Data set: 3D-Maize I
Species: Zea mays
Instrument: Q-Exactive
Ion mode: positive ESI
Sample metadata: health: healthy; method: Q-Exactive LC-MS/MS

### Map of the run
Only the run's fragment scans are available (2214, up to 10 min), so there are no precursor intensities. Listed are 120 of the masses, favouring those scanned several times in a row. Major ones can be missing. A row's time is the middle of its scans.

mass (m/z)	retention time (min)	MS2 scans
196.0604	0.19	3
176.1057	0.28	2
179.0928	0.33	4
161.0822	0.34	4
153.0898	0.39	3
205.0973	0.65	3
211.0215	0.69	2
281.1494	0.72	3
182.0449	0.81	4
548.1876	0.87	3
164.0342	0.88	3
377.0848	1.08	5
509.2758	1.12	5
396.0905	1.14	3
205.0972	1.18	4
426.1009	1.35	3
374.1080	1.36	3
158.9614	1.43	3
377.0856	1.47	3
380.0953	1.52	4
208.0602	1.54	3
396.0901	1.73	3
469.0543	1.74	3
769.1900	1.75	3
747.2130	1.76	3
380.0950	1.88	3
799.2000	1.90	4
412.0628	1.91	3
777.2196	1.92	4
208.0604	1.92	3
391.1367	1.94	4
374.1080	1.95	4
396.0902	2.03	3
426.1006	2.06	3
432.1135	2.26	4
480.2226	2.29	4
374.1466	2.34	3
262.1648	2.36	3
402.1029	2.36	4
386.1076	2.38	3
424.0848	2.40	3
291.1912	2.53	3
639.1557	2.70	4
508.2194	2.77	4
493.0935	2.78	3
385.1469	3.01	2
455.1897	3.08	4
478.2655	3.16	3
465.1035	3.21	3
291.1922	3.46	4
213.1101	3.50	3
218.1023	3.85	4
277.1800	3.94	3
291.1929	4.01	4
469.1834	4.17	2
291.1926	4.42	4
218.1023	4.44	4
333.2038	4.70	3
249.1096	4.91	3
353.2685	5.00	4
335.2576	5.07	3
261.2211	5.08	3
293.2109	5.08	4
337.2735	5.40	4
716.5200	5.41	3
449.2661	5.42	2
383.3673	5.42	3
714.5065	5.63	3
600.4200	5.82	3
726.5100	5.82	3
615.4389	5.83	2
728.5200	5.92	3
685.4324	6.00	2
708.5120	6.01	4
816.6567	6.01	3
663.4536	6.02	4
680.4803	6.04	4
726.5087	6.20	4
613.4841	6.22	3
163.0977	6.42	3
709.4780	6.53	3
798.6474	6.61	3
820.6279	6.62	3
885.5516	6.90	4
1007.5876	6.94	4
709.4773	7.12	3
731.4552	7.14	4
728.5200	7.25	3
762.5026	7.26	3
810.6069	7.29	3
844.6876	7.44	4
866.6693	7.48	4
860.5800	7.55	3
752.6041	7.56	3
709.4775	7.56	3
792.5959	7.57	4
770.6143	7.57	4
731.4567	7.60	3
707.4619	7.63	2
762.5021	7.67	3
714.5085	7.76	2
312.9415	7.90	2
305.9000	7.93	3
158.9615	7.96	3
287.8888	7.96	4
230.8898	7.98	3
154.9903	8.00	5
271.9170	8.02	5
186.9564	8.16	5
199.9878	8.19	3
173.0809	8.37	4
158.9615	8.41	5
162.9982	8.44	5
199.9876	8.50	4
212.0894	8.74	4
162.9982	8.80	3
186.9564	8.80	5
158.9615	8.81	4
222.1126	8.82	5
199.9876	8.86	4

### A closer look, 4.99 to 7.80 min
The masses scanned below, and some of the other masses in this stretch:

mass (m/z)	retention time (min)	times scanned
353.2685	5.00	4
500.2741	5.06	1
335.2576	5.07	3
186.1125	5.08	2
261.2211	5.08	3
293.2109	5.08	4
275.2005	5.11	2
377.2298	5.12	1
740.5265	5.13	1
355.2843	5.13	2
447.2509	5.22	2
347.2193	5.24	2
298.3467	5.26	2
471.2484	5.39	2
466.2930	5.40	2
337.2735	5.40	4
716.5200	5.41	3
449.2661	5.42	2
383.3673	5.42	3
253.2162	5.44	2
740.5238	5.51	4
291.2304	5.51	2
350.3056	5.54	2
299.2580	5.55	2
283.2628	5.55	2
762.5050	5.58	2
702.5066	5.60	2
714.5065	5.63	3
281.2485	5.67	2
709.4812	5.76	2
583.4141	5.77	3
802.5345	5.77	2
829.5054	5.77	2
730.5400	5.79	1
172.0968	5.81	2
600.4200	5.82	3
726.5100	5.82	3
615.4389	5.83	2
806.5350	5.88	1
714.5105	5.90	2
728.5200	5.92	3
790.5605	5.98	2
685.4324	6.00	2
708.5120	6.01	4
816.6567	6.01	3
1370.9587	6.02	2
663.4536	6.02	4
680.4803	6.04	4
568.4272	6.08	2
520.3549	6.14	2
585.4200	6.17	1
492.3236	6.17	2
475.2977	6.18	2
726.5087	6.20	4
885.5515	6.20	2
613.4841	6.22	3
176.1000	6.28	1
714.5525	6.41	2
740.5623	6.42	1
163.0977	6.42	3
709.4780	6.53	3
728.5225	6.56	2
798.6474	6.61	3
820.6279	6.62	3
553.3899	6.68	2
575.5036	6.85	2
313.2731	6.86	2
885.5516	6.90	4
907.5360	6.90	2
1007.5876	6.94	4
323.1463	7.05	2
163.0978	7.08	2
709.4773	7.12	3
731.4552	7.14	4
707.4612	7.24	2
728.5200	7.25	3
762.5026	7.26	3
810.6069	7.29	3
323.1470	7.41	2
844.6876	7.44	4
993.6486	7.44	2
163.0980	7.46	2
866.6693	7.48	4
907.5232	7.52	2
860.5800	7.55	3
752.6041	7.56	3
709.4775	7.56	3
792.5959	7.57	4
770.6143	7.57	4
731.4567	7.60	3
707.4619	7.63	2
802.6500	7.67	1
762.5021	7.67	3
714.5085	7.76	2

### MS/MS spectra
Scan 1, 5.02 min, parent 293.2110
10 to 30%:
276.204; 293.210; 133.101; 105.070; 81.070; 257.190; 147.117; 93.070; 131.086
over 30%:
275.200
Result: Composition C18H29O3+; not identified further. (p = 1.00).
Peak assignments: 293.210 C18H29O3+ precursor | 275.200 C18H27O2+ (loss of H2O) | 257.190 C18H25O+ (loss of 2 H2O) | 147.117 C11H15+ | 133.101 C10H13+ | 131.086 C10H11+ | 105.070 C8H9+ | 93.070 C7H9+ | 81.070 C6H9+

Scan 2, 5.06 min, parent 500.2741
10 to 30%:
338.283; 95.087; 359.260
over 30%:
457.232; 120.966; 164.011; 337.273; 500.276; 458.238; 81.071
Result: Likely the lipid LPE 18:2 (C23H44NO7P, [M+Na]+). A better scan would help confirm this. (p = 0.85).
Peak assignments: 500.276 C23H44NNaO7P+ precursor | 457.232 C21H39NaO7P+ (loss of C2H5N)

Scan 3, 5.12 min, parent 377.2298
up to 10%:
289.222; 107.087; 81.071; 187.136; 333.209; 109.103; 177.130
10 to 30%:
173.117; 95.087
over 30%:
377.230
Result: Composition C20H34NaO5+; not identified further. This ion alone may not settle the call.

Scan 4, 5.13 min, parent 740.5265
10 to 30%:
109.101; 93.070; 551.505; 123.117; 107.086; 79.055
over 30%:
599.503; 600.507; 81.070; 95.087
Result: PE 36:4, C41H74NO8P, [M+H]+; phosphatidylethanolamine by its class-specific fragments. Only the total of carbons and double bonds is known.
Peak assignments: 599.503 C39H67O4+ | 551.505 C35H67O4+ | 123.117 C9H15+ | 109.101 C8H13+ | 107.086 C8H11+ | 93.070 C7H9+ | 81.070 C6H9+ | 79.055 C6H7+

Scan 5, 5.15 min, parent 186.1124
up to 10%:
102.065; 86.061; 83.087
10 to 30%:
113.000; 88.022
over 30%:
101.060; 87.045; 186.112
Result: Composition C9H16NO3+; not identified further. (p = 0.99).
Peak assignments: 186.112 C9H16NO3+ precursor | 101.060 C5H9O2+ (loss of C4H7NO) | 87.045 C4H7O2+ (loss of C5H9NO) | 86.061 C4H8NO+

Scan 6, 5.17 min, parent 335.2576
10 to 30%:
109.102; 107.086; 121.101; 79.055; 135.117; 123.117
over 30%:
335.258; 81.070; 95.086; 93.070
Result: Composition C21H35O3+; not identified further. (p = 1.00).
Peak assignments: 335.258 C21H35O3+ precursor | 135.117 C10H15+ | 123.117 C9H15+ | 121.101 C9H13+ | 109.102 C8H13+ | 107.086 C8H11+ | 95.086 C7H11+ | 93.070 C7H9+ | 81.070 C6H9+ | 79.055 C6H7+

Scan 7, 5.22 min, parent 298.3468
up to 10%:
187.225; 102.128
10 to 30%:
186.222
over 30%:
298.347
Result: Composition C20H44N+; not identified further. (p = 0.97). Likely class: Organonitrogen compounds.
Peak assignments: 298.347 C20H44N+ precursor | 186.222 C12H28N+ | 102.128 C6H16N+

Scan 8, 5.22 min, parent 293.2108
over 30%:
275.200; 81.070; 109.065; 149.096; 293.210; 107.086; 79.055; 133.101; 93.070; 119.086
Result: Composition C18H29O3+; not identified further. (p = 1.00). Likely class: Fatty Acyls.
Peak assignments: 293.210 C18H29O3+ precursor | 275.200 C18H27O2+ (loss of H2O) | 149.096 C10H13O+ | 133.101 C10H13+ | 119.086 C9H11+ | 109.065 C7H9O+ | 107.086 C8H11+ | 93.070 C7H9+ | 81.070 C6H9+ | 79.055 C6H7+

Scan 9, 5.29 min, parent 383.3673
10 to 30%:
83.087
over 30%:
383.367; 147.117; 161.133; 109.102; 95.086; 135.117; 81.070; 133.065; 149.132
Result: Composition C28H47+; not identified further. (p = 1.00).
Structure candidates, most likely first: Campesterol, CC(C)C(C)CCC(C)C1CCC2C3CC=C4CC(O)CCC4(C)C3CCC12C as [M+H-H2O]+: 0.26 | 6alpha-hydroxycampestanol, CC(C)C(C)CCC(C)C1CCC2C3CC(O)C4CC(O)CCC4(C)C3CCC12C as [M+H-2H2O]+: 0.04 | none of these: 0.70
Peak assignments: 383.367 C28H47+ precursor | 161.133 C12H17+ | 149.132 C11H17+ | 147.117 C11H15+ | 135.117 C10H15+ | 109.102 C8H13+ | 95.086 C7H11+ | 81.070 C6H9+

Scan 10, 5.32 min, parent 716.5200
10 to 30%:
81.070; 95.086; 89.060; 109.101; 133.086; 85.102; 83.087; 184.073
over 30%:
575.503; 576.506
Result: Composition C39H75NO8P+; not identified further. (p = 1.00). Likely class: Glycerophospholipids.
Peak assignments: 575.503 C37H67O4+ | 184.073 C5H15NO4P+ | 109.101 C8H13+ | 95.086 C7H11+ | 85.102 C6H13+ | 81.070 C6H9+

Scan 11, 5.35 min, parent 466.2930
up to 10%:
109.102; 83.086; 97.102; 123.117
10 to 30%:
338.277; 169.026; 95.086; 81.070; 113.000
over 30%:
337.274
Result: Tentatively CCCCCC=CCC=CCCCCCCCC(=O)OCC(O)COP(=O)(O)OC or a related isomer (C22H41O7P, [M+NH4]+). (p = 0.52). Likely class: Glycerophospholipids.
Peak assignments: 337.274 C21H37O3+ | 169.026 C4H10O5P+ | 123.117 C9H15+ | 113.000 CH6O4P+ | 109.102 C8H13+ | 97.102 C7H13+ | 95.086 C7H11+ | 83.086 C6H11+ | 81.070 C6H9+

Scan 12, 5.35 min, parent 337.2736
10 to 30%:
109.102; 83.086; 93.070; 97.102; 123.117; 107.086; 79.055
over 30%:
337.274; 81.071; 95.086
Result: Composition C21H37O3+; not identified further. (p = 1.00).
Peak assignments: 337.274 C21H37O3+ precursor | 123.117 C9H15+ | 109.102 C8H13+ | 107.086 C8H11+ | 97.102 C7H13+ | 95.086 C7H11+ | 93.070 C7H9+ | 83.086 C6H11+ | 81.071 C6H9+ | 79.055 C6H7+

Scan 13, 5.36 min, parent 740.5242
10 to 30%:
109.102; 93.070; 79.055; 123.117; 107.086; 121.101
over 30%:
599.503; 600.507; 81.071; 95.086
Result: Level 3: PE 36:4 | C41H74NO8P | [M+H]+.
Peak assignments: 599.503 C39H67O4+ | 123.117 C9H15+ | 121.101 C9H13+ | 109.102 C8H13+ | 107.086 C8H11+ | 95.086 C7H11+ | 93.070 C7H9+ | 81.071 C6H9+ | 79.055 C6H7+

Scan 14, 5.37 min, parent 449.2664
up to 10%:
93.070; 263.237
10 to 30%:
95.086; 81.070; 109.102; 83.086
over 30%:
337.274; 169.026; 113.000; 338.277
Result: Appears at about the same time as scan 11, and the two masses fit one molecule, C22H41O7P, as [M+NH4]+ there and [M+H]+ here. So this ion is probably C22H42O7P+.
Structure candidates for C22H41O7P [M+H]+, most likely first: CCCCCC=CCC=CCCCCCCCC(=O)OCC(O)COP(=O)(O)OC: 0.44 | CCCCCC=CCC=CCCCCCCCC(=O)OC(CO)COP(=O)(O)OC (in silico): 0.05 | none of these: 0.51
Peak assignments: 337.274 C21H37O3+ | 263.237 C18H31O+ | 169.026 C4H10O5P+ | 113.000 CH6O4P+ | 109.102 C8H13+ | 95.086 C7H11+ | 93.070 C7H9+ | 83.086 C6H11+ | 81.070 C6H9+

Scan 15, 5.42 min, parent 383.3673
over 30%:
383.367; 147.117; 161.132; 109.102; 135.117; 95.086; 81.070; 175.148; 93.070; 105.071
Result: Composition C28H47+; not identified further. (p = 1.00).
Structure candidates, most likely first: Campesterol, CC(C)C(C)CCC(C)C1CCC2C3CC=C4CC(O)CCC4(C)C3CCC12C as [M+H-H2O]+: 0.26 | 6alpha-hydroxycampestanol, CC(C)C(C)CCC(C)C1CCC2C3CC(O)C4CC(O)CCC4(C)C3CCC12C as [M+H-2H2O]+: 0.04 | none of these: 0.70
Peak assignments: 383.367 C28H47+ precursor | 175.148 C13H19+ | 161.132 C12H17+ | 147.117 C11H15+ | 135.117 C10H15+ | 109.102 C8H13+ | 95.086 C7H11+ | 93.070 C7H9+ | 81.070 C6H9+

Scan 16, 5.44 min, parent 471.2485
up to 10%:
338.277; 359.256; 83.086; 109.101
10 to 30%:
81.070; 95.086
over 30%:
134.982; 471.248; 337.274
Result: Comes out with scan 11, and the two masses fit one molecule, C22H41O7P, as [M+NH4]+ there and [M+Na]+ here. So this ion is probably C22H41NaO7P+.
Structure candidates for C22H41O7P [M+Na]+, most likely first: CCCCCC=CCC=CCCCCCCCC(=O)OCC(O)COP(=O)(O)OC: 0.43 | CCCCCC=CCC=CCCCCCCCC(=O)OC(CO)COP(=O)(O)OC (in silico): 0.06 | none of these: 0.51
Peak assignments: 471.248 C22H41NaO7P+ precursor | 359.256 C21H36NaO3+ | 337.274 C21H37O3+ | 134.982 CH5NaO4P+ | 109.101 C8H13+ | 95.086 C7H11+ | 83.086 C6H11+ | 81.070 C6H9+

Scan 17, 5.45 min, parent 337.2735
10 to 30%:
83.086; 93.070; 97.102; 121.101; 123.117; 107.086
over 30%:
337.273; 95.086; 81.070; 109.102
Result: Composition C21H37O3+; not identified further. (p = 1.00).
Peak assignments: 337.273 C21H37O3+ precursor | 123.117 C9H15+ | 121.101 C9H13+ | 109.102 C8H13+ | 107.086 C8H11+ | 97.102 C7H13+ | 95.086 C7H11+ | 93.070 C7H9+ | 83.086 C6H11+ | 81.070 C6H9+

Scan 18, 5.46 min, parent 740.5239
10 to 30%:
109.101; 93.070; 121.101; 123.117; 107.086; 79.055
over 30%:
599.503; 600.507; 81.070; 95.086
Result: phosphatidylethanolamine; PE 36:4; C41H74NO8P; [M+H]+.
Peak assignments: 599.503 C39H67O4+ | 123.117 C9H15+ | 121.101 C9H13+ | 109.101 C8H13+ | 107.086 C8H11+ | 95.086 C7H11+ | 93.070 C7H9+ | 81.070 C6H9+ | 79.055 C6H7+

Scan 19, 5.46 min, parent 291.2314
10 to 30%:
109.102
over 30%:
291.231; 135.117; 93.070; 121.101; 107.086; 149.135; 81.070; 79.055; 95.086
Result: Composition C19H31O2+; not identified further. (p = 1.00). Likely class: Fatty Acyls.
Peak assignments: 291.231 C19H31O2+ precursor | 135.117 C10H15+ | 121.101 C9H13+ | 109.102 C8H13+ | 107.086 C8H11+ | 95.086 C7H11+ | 93.070 C7H9+ | 81.070 C6H9+ | 79.055 C6H7+

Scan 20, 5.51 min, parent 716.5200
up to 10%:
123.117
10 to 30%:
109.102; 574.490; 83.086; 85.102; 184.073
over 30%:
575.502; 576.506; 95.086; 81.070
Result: Composition C39H75NO8P+; not identified further. (p = 1.00). Likely class: Glycerophospholipids.
Peak assignments: 575.502 C37H67O4+ | 184.073 C5H15NO4P+ | 123.117 C9H15+ | 109.102 C8H13+ | 95.086 C7H11+ | 85.102 C6H13+ | 83.086 C6H11+ | 81.070 C6H9+

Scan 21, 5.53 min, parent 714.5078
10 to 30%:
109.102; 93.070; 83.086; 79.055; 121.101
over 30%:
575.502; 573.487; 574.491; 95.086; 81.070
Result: phosphatidylethanolamine; PE 34:3; C39H72NO8P; [M+H]+.
Peak assignments: 575.502 C37H67O4+ | 573.487 C37H65O4+ | 121.101 C9H13+ | 109.102 C8H13+ | 95.086 C7H11+ | 93.070 C7H9+ | 83.086 C6H11+ | 81.070 C6H9+ | 79.055 C6H7+

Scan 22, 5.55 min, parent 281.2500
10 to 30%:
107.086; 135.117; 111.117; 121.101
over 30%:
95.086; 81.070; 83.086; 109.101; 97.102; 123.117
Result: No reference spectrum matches. No confident formula. Fragments with one fitting formula: 83.086 C6H11+, 81.070 C6H9+.

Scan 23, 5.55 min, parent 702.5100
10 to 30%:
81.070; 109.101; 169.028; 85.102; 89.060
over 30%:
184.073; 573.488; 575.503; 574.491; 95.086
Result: Lipid: PC 30:2 (C38H72NO8P, [M+H]+).
Peak assignments: 575.503 C37H67O4+ | 573.488 C37H65O4+ | 184.073 C5H15NO4P+ | 109.101 C8H13+ | 95.086 C7H11+ | 85.102 C6H13+ | 81.070 C6H9+

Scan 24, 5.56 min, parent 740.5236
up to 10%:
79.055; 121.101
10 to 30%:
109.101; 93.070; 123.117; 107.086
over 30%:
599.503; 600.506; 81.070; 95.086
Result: Level 3: PE 36:4 | C41H74NO8P | [M+H]+.
Peak assignments: 599.503 C39H67O4+ | 123.117 C9H15+ | 121.101 C9H13+ | 109.101 C8H13+ | 107.086 C8H11+ | 95.086 C7H11+ | 93.070 C7H9+ | 81.070 C6H9+ | 79.055 C6H7+

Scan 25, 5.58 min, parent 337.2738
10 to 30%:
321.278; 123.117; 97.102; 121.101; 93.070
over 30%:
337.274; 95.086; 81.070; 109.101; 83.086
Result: Composition C21H37O3+; not identified further. (p = 1.00).
Peak assignments: 337.274 C21H37O3+ precursor | 123.117 C9H15+ | 121.101 C9H13+ | 109.101 C8H13+ | 97.102 C7H13+ | 95.086 C7H11+ | 93.070 C7H9+ | 83.086 C6H11+ | 81.070 C6H9+

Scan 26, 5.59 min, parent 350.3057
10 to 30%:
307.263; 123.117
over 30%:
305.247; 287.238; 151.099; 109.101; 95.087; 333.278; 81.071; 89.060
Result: Composition C22H40NO2+; not identified further. (p = 0.99).
Peak assignments: 307.263 C20H35O2+ (loss of C2H5N) | 305.247 C20H33O2+ (loss of C2H7N) | 287.238 C20H31O+ | 151.099 C9H13NO+• | 123.117 C9H15+ | 109.101 C8H13+

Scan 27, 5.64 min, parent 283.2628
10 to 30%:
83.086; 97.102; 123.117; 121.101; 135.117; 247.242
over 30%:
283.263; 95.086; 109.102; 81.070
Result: C18H34O2, [M+H]+: FA 18:1 or an isomer (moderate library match).
Peak assignments: 283.263 C18H35O2+ precursor | 247.242 C18H31+ (loss of 2 H2O) | 135.117 C10H15+ | 123.117 C9H15+ | 121.101 C9H13+ | 109.102 C8H13+ | 97.102 C7H13+ | 95.086 C7H11+ | 83.086 C6H11+ | 81.070 C6H9+

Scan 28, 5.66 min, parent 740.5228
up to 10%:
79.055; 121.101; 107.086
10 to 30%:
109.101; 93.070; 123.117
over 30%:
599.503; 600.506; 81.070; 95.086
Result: Lipid: PE 36:4 (C41H74NO8P, [M+H]+).
Peak assignments: 599.503 C39H67O4+ | 123.117 C9H15+ | 121.101 C9H13+ | 109.101 C8H13+ | 107.086 C8H11+ | 95.086 C7H11+ | 93.070 C7H9+ | 81.070 C6H9+ | 79.055 C6H7+

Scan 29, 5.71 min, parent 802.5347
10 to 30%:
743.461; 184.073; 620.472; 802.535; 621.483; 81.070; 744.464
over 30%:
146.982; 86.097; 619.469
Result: Lipid PC 36:5 (C44H78NO8P, [M+Na]+); chains and positions are not fixed. (p = 0.92).
Peak assignments: 802.535 C44H78NNaO8P+ precursor | 743.461 C41H69NaO8P+ (loss of C3H9N) | 146.982 C2H5NaO4P+ | 86.097 C5H12N+ | 81.070 C6H9+

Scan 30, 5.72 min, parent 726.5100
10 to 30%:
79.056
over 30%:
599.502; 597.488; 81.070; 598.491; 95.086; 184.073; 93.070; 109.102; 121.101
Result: Composition C40H73NO8P+; not identified further. (p = 0.98).
Peak assignments: 599.502 C39H67O4+ | 184.073 C5H15NO4P+ | 121.101 C9H13+ | 109.102 C8H13+ | 95.086 C7H11+ | 93.070 C7H9+ | 81.070 C6H9+

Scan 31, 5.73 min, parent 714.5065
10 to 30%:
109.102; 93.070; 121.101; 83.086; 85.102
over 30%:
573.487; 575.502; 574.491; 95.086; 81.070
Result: Lipid: PE 34:3 (C39H72NO8P, [M+H]+).
Peak assignments: 575.502 C37H67O4+ | 573.487 C37H65O4+ | 121.101 C9H13+ | 109.102 C8H13+ | 95.086 C7H11+ | 93.070 C7H9+ | 85.102 C6H13+ | 83.086 C6H11+ | 81.070 C6H9+

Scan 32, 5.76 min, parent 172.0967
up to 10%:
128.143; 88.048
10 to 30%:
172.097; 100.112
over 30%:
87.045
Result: Composition C8H14NO3+; not identified further. (p = 0.99).
Peak assignments: 172.097 C8H14NO3+ precursor | 100.112 C6H14N+ (loss of C2O3) | 87.045 C4H7O2+ (loss of C4H7NO)

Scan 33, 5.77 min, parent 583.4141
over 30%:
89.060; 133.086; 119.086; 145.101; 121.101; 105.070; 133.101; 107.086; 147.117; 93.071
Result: Composition C40H55O3+; not identified further. This ion alone may not settle the call. (p = 0.98).
Peak assignments: 147.117 C11H15+ | 145.101 C11H13+ | 133.101 C10H13+ | 121.101 C9H13+ | 119.086 C9H11+ | 107.086 C8H11+ | 105.070 C8H9+

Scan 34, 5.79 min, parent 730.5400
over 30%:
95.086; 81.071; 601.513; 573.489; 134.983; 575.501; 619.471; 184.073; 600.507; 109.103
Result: Fragments are those of a phosphatidylcholine. Mass fits PC 32:2, C40H76NO8P, as [M+H]+.
Peak assignments: 619.471 C34H68O7P+ | 573.489 C37H65O4+ | 184.073 C5H15NO4P+ | 95.086 C7H11+ | 81.071 C6H9+

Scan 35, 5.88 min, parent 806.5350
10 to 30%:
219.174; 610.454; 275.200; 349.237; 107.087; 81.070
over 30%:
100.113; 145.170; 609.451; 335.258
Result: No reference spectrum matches. No confident formula. Fragments with one fitting formula: 145.170 C8H21N2+, 100.113 C6H14N+, 81.070 C6H9+.

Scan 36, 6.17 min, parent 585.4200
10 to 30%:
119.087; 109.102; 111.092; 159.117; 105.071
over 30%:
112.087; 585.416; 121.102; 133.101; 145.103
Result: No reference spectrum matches. No confident formula. Fragments with one fitting formula: 159.117 C12H15+, 133.101 C10H13+, 121.102 C9H13+, 112.087 C5H10N3+, 111.092 C6H11N2+, 109.102 C8H13+.

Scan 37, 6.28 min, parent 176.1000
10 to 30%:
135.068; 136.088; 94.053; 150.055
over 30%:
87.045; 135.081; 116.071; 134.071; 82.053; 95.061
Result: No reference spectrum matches. No confident formula.

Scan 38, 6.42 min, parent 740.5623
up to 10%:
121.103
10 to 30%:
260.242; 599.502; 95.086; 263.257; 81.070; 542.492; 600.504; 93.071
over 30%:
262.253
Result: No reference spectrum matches. No confident formula. Fragments with one fitting formula: 95.086 C7H11+, 81.070 C6H9+.

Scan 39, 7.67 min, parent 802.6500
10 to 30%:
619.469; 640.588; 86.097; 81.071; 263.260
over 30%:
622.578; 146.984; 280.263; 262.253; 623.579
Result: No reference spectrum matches. No confident formula. Fragments with one fitting formula: 86.097 C5H12N+.

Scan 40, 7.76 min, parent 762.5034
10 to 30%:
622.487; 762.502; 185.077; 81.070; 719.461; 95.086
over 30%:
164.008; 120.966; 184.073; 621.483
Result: Composition C41H74NNaO8P+; not identified further. (p = 0.94).
Peak assignments: 762.502 C41H74NNaO8P+ precursor | 719.461 C39H69NaO8P+ (loss of C2H5N) | 164.008 C2H8NNaO4P+ | 95.086 C7H11+ | 81.070 C6H9+

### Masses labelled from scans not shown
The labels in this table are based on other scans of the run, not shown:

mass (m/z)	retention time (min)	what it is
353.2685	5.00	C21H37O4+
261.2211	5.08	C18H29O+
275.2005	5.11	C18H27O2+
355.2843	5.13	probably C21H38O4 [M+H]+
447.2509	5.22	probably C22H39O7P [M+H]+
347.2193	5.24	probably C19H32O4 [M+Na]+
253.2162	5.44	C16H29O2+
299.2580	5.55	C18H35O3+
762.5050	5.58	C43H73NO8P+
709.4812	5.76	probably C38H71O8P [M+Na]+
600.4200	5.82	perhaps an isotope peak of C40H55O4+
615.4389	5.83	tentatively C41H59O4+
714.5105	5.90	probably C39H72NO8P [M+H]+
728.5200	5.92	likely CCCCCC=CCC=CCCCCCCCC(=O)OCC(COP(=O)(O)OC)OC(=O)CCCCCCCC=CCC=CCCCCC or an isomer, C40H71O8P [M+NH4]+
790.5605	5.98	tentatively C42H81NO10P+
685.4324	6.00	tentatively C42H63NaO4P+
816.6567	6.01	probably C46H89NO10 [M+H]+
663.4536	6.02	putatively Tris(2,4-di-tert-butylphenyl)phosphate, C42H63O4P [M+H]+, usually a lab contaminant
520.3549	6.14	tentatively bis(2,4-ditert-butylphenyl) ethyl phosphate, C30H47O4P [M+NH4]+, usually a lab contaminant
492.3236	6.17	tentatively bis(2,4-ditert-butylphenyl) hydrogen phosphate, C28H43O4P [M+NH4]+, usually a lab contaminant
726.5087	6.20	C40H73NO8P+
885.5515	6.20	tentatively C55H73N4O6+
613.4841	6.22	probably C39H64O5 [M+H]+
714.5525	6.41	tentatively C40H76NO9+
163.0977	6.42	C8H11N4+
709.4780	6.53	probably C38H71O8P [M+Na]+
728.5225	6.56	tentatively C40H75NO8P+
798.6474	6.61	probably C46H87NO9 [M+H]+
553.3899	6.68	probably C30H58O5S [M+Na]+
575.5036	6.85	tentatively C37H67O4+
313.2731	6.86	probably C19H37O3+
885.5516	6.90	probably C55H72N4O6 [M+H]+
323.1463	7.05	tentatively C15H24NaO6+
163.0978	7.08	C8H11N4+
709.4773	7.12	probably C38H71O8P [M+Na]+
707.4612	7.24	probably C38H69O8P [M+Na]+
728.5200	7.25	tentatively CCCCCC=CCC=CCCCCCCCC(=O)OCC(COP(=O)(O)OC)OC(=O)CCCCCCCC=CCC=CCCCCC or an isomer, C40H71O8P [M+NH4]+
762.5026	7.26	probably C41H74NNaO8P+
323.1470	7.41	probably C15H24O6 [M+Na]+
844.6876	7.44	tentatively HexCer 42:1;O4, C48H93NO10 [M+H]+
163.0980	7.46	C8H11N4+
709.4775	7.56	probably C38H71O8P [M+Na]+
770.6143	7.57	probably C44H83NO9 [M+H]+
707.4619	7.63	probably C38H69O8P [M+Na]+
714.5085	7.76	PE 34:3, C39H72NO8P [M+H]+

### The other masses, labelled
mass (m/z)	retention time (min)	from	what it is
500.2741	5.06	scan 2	likely LPE 18:2, C23H44NO7P [M+Na]+
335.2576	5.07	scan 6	C21H35O3+
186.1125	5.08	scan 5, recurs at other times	C9H16NO3+ (perhaps background, or a peak's tail)
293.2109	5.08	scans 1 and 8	C18H29O3+
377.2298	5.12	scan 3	probably C20H34NaO5+
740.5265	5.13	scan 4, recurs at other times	PE 36:4, C41H74NO8P [M+H]+ (perhaps background, or a peak's tail)
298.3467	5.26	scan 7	C20H44N+
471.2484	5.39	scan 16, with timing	probably [M+Na]+ of the molecule that gives 466.2930 (tentatively CCCCCC=CCC=CCCCCCCCC(=O)OCC(O)COP(=O)(O)OC or an isomer)
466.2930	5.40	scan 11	tentatively CCCCCC=CCC=CCCCCCCCC(=O)OCC(O)COP(=O)(O)OC or an isomer, C22H41O7P [M+NH4]+
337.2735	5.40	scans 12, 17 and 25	C21H37O3+
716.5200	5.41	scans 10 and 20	C39H75NO8P+
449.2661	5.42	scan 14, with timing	probably [M+H]+ of the molecule that gives 466.2930 (tentatively CCCCCC=CCC=CCCCCCCCC(=O)OCC(O)COP(=O)(O)OC or an isomer)
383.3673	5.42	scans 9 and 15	C28H47+
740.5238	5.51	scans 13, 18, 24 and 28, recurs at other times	PE 36:4, C41H74NO8P [M+H]+ (perhaps background, or a peak's tail)
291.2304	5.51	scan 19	C19H31O2+
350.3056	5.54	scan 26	C22H40NO2+
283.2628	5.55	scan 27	tentatively FA 18:1 or an isomer, C18H34O2 [M+H]+
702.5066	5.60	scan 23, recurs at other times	PC 30:2, C38H72NO8P [M+H]+ (perhaps background, or a peak's tail)
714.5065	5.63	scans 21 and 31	PE 34:3, C39H72NO8P [M+H]+
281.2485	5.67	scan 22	unknown
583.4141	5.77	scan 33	probably C40H55O3+
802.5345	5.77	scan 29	PC 36:5, C44H78NO8P [M+Na]+
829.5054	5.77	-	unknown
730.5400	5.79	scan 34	PC 32:2, C40H76NO8P [M+H]+
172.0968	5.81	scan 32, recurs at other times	C8H14NO3+ (perhaps background, or a peak's tail)
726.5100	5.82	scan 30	C40H73NO8P+
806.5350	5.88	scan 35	unknown
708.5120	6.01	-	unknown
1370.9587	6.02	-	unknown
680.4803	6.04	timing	probably [M+NH4]+ of the molecule that gives 663.4536 (putatively Tris(2,4-di-tert-butylphenyl)phosphate), usually a lab contaminant
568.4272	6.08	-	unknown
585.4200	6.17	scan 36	unknown
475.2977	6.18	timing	probably [M+H]+ of the molecule that gives 492.3236 (C28H43O4P), usually a lab contaminant
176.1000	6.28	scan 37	unknown
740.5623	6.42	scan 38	unknown
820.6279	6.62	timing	probably [M+Na]+ of the molecule that gives 798.6474 (C46H87NO9)
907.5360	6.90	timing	probably [M+Na]+ of the molecule that gives 885.5516 (C55H72N4O6)
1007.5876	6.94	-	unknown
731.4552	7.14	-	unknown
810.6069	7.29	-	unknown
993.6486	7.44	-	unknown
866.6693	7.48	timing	probably [M+Na]+ of the molecule that gives 844.6876 (tentatively HexCer 42:1;O4)
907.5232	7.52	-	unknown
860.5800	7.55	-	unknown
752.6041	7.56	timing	probably [M+H-H2O]+ of the molecule that gives 770.6143 (C44H83NO9)
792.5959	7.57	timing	probably [M+Na]+ of the molecule that gives 770.6143 (C44H83NO9)
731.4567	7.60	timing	probably [M+2Na-H]+ of the molecule that gives 709.4775 (C38H71O8P)
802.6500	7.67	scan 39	unknown
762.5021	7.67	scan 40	C41H74NNaO8P+

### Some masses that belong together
- At 5.40 min, 3 masses probably come from one molecule, tentatively CCCCCC=CCC=CCCCCCCCC(=O)OCC(O)COP(=O)(O)OC or an isomer (C22H41O7P): 466.2930 [M+NH4]+, 449.2661 [M+H]+ and 471.2484 [M+Na]+.
- At 6.02 min, 2 masses probably come from one molecule, putatively Tris(2,4-di-tert-butylphenyl)phosphate (C42H63O4P), usually a lab contaminant: 663.4536 [M+H]+ and 680.4803 [M+NH4]+.
- At 6.17 min, 2 masses probably come from one molecule, tentatively bis(2,4-ditert-butylphenyl) hydrogen phosphate (C28H43O4P), usually a lab contaminant: 492.3236 [M+NH4]+ and 475.2977 [M+H]+.
- At 6.61 min, 2 masses probably come from one molecule, C46H87NO9: 798.6474 [M+H]+ and 820.6279 [M+Na]+.
- At 6.90 min, 2 masses probably come from one molecule, C55H72N4O6: 885.5516 [M+H]+ and 907.5360 [M+Na]+.
- At 7.44 min, 2 masses probably come from one molecule, tentatively HexCer 42:1;O4 (C48H93NO10): 844.6876 [M+H]+ and 866.6693 [M+Na]+.
- At 7.56 min, 2 masses probably come from one molecule, C38H71O8P: 709.4775 [M+Na]+ and 731.4567 [M+2Na-H]+.
- At 7.57 min, 3 masses probably come from one molecule, C44H83NO9: 770.6143 [M+H]+, 792.5959 [M+Na]+ and 752.6041 [M+H-H2O]+.